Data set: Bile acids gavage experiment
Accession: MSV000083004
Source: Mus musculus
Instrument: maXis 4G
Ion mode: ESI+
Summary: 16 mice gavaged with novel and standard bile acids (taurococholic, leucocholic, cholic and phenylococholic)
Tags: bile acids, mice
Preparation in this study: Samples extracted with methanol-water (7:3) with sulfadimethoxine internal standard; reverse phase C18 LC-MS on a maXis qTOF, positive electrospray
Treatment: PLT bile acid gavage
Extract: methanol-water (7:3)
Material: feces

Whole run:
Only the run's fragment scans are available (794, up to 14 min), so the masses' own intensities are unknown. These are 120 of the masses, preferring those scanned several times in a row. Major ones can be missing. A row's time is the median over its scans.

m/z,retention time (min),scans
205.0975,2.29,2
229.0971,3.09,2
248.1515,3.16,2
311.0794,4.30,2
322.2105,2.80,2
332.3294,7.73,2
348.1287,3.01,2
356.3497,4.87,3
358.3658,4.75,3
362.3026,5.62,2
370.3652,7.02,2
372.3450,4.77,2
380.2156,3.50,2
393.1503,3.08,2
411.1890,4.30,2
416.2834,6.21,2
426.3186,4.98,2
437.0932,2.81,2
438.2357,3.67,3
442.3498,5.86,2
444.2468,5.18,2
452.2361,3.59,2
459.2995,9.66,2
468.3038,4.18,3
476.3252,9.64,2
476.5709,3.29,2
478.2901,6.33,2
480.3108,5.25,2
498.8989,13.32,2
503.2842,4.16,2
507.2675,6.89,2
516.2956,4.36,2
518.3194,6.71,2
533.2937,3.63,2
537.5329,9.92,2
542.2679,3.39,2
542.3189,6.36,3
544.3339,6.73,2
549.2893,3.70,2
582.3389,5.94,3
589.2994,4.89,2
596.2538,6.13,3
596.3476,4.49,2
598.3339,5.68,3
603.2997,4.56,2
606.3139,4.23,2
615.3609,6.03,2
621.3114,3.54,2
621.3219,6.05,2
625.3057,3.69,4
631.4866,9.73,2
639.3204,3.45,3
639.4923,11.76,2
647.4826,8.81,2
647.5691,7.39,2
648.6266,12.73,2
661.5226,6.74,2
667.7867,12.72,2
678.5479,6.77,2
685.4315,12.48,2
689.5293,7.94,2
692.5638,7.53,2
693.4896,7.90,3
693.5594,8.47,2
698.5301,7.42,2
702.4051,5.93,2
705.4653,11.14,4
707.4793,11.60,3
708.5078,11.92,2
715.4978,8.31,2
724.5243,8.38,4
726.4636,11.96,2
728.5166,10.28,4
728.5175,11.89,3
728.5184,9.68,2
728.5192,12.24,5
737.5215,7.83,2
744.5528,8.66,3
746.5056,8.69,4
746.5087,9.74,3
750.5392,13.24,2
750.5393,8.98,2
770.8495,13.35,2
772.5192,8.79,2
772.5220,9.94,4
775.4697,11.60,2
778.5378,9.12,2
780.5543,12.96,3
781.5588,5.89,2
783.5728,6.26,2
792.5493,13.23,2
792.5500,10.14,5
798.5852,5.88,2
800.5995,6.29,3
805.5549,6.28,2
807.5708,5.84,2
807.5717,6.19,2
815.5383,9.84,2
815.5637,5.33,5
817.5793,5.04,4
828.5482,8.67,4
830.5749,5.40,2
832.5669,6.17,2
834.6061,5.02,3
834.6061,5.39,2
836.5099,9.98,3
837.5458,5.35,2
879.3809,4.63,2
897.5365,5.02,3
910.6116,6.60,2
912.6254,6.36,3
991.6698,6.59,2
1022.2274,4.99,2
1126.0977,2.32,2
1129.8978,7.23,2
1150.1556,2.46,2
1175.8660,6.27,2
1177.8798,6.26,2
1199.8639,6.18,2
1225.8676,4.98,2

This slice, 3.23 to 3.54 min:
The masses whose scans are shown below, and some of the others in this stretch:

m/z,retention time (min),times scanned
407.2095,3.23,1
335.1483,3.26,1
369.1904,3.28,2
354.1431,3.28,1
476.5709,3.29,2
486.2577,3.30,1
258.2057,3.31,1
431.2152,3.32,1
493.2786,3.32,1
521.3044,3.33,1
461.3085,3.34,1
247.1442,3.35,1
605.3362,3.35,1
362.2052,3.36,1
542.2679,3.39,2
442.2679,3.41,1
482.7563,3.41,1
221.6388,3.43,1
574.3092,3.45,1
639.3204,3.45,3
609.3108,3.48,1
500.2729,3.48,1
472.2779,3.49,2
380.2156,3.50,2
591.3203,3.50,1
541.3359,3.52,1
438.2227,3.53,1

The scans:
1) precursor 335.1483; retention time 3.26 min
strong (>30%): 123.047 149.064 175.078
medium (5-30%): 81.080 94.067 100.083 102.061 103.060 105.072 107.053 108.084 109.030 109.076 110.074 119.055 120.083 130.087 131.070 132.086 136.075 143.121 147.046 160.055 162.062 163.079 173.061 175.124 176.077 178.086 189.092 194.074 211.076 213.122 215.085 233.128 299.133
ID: Tentative composition C18H23O6+. This scan alone may not settle the call. Much of the strong signal is not assigned to this ion.

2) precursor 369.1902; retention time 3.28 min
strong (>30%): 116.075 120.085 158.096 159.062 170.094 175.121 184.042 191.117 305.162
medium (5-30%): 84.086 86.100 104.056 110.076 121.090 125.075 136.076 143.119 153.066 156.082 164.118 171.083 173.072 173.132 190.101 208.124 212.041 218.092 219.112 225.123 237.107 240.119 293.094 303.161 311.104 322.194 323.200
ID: Low-mass fragments fit 156.082 C11H10N+, 143.119 C7H15N2O+.

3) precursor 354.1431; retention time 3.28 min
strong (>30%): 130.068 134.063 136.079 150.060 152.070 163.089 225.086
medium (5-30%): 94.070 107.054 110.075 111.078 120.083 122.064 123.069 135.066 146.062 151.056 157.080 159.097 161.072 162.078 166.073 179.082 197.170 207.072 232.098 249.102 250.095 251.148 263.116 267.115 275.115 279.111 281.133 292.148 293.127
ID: Tentative composition C19H20N3O4+. This scan alone may not settle the call. Much of the strong signal is not assigned to this ion.

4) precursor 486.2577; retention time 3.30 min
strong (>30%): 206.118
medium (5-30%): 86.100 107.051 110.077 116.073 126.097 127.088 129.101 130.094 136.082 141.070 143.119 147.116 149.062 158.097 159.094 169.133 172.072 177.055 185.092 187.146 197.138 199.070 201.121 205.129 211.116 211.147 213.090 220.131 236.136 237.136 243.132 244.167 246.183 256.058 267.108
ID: Low-mass fragments fit 158.097 C11H12N+, 143.119 C7H15N2O+, 127.088 C6H11N2O+.

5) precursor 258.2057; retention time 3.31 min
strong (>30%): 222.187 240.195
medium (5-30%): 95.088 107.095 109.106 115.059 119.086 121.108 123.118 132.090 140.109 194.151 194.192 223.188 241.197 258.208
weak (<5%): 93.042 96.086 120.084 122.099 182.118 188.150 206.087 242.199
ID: C14H28NO3+; most likely C14H27NO3 as [M+H]+. No structure assigned. Confidence 0.89.
Possible structures for C14H27NO3 [M+H]+ (probability):
CC1NC(CCCCCCCC(=O)O)CCC1O (0.12)
not listed (0.88)
Annotated peaks:
119.086 = C9H11+
194.192 = C13H24N+ (CH2O2 + H2O lost)
222.187 = C14H24NO+ (2 H2O lost)
240.195 = C14H26NO2+ (H2O lost)
258.208 = C14H28NO3+ (precursor)

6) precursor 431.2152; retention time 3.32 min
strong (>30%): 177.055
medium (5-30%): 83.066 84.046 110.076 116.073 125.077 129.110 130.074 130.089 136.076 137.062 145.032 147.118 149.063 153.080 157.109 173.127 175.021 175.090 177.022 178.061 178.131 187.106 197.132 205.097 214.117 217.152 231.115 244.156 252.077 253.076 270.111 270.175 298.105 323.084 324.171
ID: Tentative composition C23H31N2O6+. Much of the strong signal is not assigned to this ion.

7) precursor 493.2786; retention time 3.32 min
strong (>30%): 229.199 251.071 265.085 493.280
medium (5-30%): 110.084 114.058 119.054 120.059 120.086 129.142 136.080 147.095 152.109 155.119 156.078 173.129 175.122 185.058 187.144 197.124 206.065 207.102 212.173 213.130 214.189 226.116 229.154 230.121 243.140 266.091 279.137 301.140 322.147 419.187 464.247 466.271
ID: [M+H]+ of C28H36N4O4; a weak lead is O=C1C2c3cc(ccc3OC2c2ccc(O)cc2)C2CC(O)=NCCCN1CCCCNCCCN2 or something close to it. This scan alone may not settle the call. Confidence 0.51.
Possible structures for C28H36N4O4 [M+H]+ (probability):
O=C1C2c3cc(ccc3OC2c2ccc(O)cc2)C2CC(O)=NCCCN1CCCCNCCCN2 (0.31)
O=C1CC2NCCCNCCCCN(CCCN1)C(=O)C=Cc1ccc(O)c(c1)Oc1ccc2cc1 (0.11)
O=C1CC2NCCCNCCCCN(CCCN1)C(=O)C1c3c(cccc32)OC1c1ccc(O)cc1 (0.10)
O=C1CC2NCCCCNCCCN(CCCN1)C(=O)C1c3cc2ccc3OC1c1ccc(O)cc1 (0.05)
not listed (0.43)
Annotated peaks:
155.119 = C8H15N2O+
156.078 = C6H10N3O2+
173.129 = C8H17N2O2+
175.122 = C11H15N2+
187.144 = C9H19N2O2+
197.124 = C5H17N4O4+
207.102 = C12H15O3+
229.154 = C11H21N2O3+
243.140 = C16H19O2+
251.071 = C16H11O3+
265.085 = C17H13O3+
322.147 = C20H20NO3+
466.271 = C27H36N3O4+ (HCN lost)
493.280 = C28H37N4O4+ (precursor)

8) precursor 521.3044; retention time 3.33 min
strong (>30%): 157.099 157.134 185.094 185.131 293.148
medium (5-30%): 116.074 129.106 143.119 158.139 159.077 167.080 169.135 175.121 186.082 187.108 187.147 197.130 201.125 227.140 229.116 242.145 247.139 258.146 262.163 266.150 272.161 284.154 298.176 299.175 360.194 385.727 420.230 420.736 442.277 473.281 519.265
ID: Low-mass fragments fit 169.135 C9H17N2O+, 143.119 C7H15N2O+.

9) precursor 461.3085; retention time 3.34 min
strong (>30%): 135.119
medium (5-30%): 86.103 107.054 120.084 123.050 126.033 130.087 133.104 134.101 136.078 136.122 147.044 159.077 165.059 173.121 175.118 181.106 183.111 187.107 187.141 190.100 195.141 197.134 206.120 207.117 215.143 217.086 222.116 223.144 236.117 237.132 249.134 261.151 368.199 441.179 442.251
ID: Tentative composition C24H45O8+. This ion alone may not settle the call. Much of the strong signal is not assigned to this ion.

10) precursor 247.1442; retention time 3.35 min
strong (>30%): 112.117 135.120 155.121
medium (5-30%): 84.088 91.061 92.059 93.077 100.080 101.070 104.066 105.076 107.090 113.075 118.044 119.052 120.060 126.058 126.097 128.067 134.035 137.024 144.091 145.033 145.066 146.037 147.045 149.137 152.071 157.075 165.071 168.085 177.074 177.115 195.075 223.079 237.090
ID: Tentative composition C14H19N2O2+. This scan alone may not settle the call. Much of the strong signal is not assigned to this ion.

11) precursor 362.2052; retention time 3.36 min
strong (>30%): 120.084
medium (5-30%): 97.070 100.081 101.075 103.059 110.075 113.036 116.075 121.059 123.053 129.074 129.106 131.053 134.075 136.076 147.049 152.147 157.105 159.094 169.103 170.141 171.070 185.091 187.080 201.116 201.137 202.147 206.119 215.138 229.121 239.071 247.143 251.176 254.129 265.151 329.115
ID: Tentative composition C19H28N3O4+. Much of the strong signal is not assigned to this ion.

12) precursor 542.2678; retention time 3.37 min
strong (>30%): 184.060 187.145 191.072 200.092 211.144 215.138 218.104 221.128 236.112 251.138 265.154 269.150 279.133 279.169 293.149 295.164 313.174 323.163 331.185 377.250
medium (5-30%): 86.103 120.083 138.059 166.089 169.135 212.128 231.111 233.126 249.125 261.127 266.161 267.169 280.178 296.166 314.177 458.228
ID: C25H40N3O10+; most likely C25H39N3O10 as [M+H]+. No structure assigned. Confidence 0.78.
Possible structures for C25H39N3O10 [M+H]+ (probability):
CC(C)CC(NC(=O)C(NCC(=O)C(O)C(O)C(O)CO)C(C)O)C(=O)NC(Cc1ccccc1)C(=O)O (in silico) (0.11)
CCC(C)C(NC(=O)C(NCC(=O)C(O)C(O)C(O)CO)C(C)O)C(=O)NC(Cc1ccccc1)C(=O)O (in silico) (0.07)
not listed (0.82)
Annotated peaks:
169.135 = C9H17N2O+
184.060 = C8H10NO4+
187.145 = C9H19N2O2+
191.072 = C11H11O3+
200.092 = C9H14NO4+
211.144 = C11H19N2O2+
212.128 = C11H18NO3+
215.138 = C10H19N2O3+
218.104 = C9H16NO5+
221.128 = C12H17N2O2+
236.112 = C9H18NO6+
249.125 = C13H17N2O3+
251.138 = C13H19N2O3+
261.127 = C19H17O+
265.154 = C14H21N2O3+
266.161 = C11H24NO6+
267.169 = C14H23N2O3+
269.150 = C13H21N2O4+
279.133 = C14H19N2O4+
293.149 = C15H21N2O4+
323.163 = C16H23N2O5+
331.185 = C15H27N2O6+
458.228 = C24H32N3O6+

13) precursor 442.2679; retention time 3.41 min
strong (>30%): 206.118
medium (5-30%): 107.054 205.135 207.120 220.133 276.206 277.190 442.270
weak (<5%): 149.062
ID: C25H36N3O4+; most likely C25H35N3O4 as [M+H]+. No structure assigned. Confidence 0.87. Class: Phenols.
Possible structures for C25H35N3O4 [M+H]+ (probability):
NCCCCN(CCCNC(=O)CCc1ccc(O)cc1)C(=O)CCc1ccc(O)cc1 (in silico) (0.11)
O=C(CCc1ccc(O)cc1)NCCCCNCCCNC(=O)CCc1ccc(O)cc1 (in silico) (0.05)
not listed (0.84)
Annotated peaks:
205.135 = C12H17N2O+
206.118 = C12H16NO2+
220.133 = C13H18NO2+
276.206 = C16H26N3O+
277.190 = C16H25N2O2+
442.270 = C25H36N3O4+ (precursor)

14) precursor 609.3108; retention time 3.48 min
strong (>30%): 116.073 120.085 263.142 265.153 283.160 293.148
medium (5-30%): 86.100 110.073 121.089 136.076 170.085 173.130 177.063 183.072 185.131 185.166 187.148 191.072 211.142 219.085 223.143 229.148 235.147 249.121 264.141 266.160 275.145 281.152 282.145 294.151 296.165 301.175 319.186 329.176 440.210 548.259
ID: Tentative composition C29H45N4O10+. Confidence 0.52.
Annotated peaks:
136.076 = C8H10NO+
173.130 = C8H17N2O2+
185.166 = C10H21N2O+
187.148 = C14H19+
191.072 = C11H11O3+
223.143 = C12H19N2O2+
235.147 = C18H19+
266.160 = C11H24NO6+
275.145 = C20H19O+
282.145 = C13H20N3O4+
283.160 = C9H23N4O6+
296.165 = C19H22NO2+
319.186 = C14H27N2O6+
548.259 = C27H38N3O9+ (C2H7NO lost)

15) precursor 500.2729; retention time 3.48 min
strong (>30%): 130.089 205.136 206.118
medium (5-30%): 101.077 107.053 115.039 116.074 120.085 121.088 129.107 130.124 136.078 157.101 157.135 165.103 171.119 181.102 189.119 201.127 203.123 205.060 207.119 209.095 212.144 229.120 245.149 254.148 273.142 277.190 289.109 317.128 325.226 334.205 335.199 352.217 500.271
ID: Tentative composition C27H38N3O6+. Confidence 0.55.
Possible structures for C27H37N3O6 [M+H]+ (probability):
O=C(CO)NCCCCN(CCCNC(=O)CCc1ccc(O)cc1)C(=O)CCc1ccc(O)cc1 (in silico) (0.11)
not listed (0.89)
Annotated peaks:
115.039 = C5H7O3+
130.124 = C7H16NO+
157.101 = C12H13+
157.135 = C8H17N2O+
165.103 = C9H13N2O+
181.102 = C14H13+
201.127 = C14H17O+
205.060 = C10H9N2O3+
206.118 = C12H16NO2+
207.119 = C16H15+
209.095 = C15H13O+
212.144 = C15H18N+
229.120 = C10H17N2O4+
245.149 = C11H21N2O4+
277.190 = C16H25N2O2+
289.109 = C16H17O5+
500.271 = C27H38N3O6+ (precursor)

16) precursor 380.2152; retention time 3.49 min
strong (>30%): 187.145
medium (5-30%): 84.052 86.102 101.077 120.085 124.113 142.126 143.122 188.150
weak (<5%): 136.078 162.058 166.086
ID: C19H30N3O5+; most likely C19H29N3O5 as [M+H]+. No structure assigned. Confidence 0.89. Class: Polypeptides.
Possible structures for C19H29N3O5 [M+H]+ (probability):
Thr-Leu-Phe, CC(C)CC(NC(=O)C(N)C(C)O)C(=O)NC(Cc1ccccc1)C(=O)O (0.12)
Thr-Ile-Phe, CCC(C)C(NC(=O)C(N)C(C)O)C(=O)NC(Cc1ccccc1)C(=O)O (0.11)
not listed (0.77)
Annotated peaks:
124.113 = C8H14N+
166.086 = C9H12NO2+
187.145 = C9H19N2O2+

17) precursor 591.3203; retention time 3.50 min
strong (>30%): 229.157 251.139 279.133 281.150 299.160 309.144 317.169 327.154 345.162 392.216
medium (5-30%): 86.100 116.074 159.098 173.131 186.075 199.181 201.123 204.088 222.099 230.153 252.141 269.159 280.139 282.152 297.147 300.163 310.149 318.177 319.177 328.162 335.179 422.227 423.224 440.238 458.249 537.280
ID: C26H47N4O11+; most likely C26H46N4O11 as [M+H]+. No structure assigned. Confidence 0.74.
Annotated peaks:
173.131 = C13H17+
199.181 = C11H23N2O+
201.123 = C9H17N2O3+
204.088 = C8H14NO5+
222.099 = C8H16NO6+
229.157 = C11H21N2O3+
251.139 = C13H19N2O3+
279.133 = C14H19N2O4+
281.150 = C14H21N2O4+
299.160 = C14H23N2O5+
309.144 = C15H21N2O5+
327.154 = C15H23N2O6+
328.162 = C12H26NO9+
345.162 = C10H25N4O9+
423.224 = C19H35O10+
440.238 = C21H34N3O7+
458.249 = C21H36N3O8+
537.280 = C22H41N4O11+ (C4H6 lost)

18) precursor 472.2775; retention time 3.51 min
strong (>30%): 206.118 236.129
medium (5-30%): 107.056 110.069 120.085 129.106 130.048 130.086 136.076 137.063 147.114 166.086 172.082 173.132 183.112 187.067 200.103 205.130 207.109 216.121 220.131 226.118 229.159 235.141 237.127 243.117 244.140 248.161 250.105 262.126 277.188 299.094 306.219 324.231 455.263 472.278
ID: C26H38N3O5+; most likely C26H37N3O5 as [M+H]+. No structure assigned. Confidence 0.88. Class: Phenols. This scan alone may not settle the call.
Possible structures for C26H37N3O5 [M+H]+ (probability):
COc1cc(CCC(=O)NCCCN(CCCCN)C(=O)CCc2ccc(O)cc2)ccc1O (in silico) (0.11)
COc1cc(CCC(=O)N(CCCCN)CCCNC(=O)CCc2ccc(O)cc2)ccc1O (in silico) (0.04)
not listed (0.85)
Annotated peaks:
130.086 = C6H12NO2+
136.076 = C8H10NO+
147.114 = C6H15N2O2+
166.086 = C9H12NO2+
173.132 = C13H17+
183.112 = C9H15N2O2+
200.103 = C8H14N3O3+
206.118 = C12H16NO2+
226.118 = C10H16N3O3+
229.159 = C16H21O+
236.129 = C13H18NO3+
237.127 = C17H17O+
243.117 = C19H15+
248.161 = C10H22N3O4+
299.094 = C17H15O5+
306.219 = C17H28N3O2+
472.278 = C26H38N3O5+ (precursor)

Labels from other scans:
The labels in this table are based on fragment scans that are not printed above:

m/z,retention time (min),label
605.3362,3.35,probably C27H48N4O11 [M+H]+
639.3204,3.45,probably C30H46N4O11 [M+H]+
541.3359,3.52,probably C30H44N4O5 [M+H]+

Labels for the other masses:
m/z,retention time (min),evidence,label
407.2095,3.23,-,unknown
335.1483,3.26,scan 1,tentatively C18H23O6+ (the spectrum may be mixed)
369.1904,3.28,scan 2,unknown
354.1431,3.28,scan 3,tentatively C19H20N3O4+ (the spectrum may be mixed)
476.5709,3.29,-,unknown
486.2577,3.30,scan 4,unknown
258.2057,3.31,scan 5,probably C14H27NO3 [M+H]+
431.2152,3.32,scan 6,tentatively C23H31N2O6+ (the spectrum may be mixed)
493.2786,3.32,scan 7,"tentatively O=C1C2c3cc(ccc3OC2c2ccc(O)cc2)C2CC(O)=NCCCN1CCCCNCCCN2 or an isomer, C28H36N4O4 [M+H]+"
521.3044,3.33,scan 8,unknown
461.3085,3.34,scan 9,tentatively C24H45O8+ (the spectrum may be mixed)
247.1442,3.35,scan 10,tentatively C14H19N2O2+ (the spectrum may be mixed)
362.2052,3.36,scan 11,tentatively C19H28N3O4+ (the spectrum may be mixed)
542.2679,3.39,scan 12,probably C25H39N3O10 [M+H]+
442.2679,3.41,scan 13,probably C25H35N3O4 [M+H]+
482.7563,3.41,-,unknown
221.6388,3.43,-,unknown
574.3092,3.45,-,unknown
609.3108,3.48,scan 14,tentatively C29H45N4O10+
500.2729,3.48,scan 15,tentatively C27H38N3O6+
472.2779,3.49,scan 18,probably C26H37N3O5 [M+H]+
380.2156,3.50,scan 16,probably C19H29N3O5 [M+H]+
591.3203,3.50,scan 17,probably C26H46N4O11 [M+H]+
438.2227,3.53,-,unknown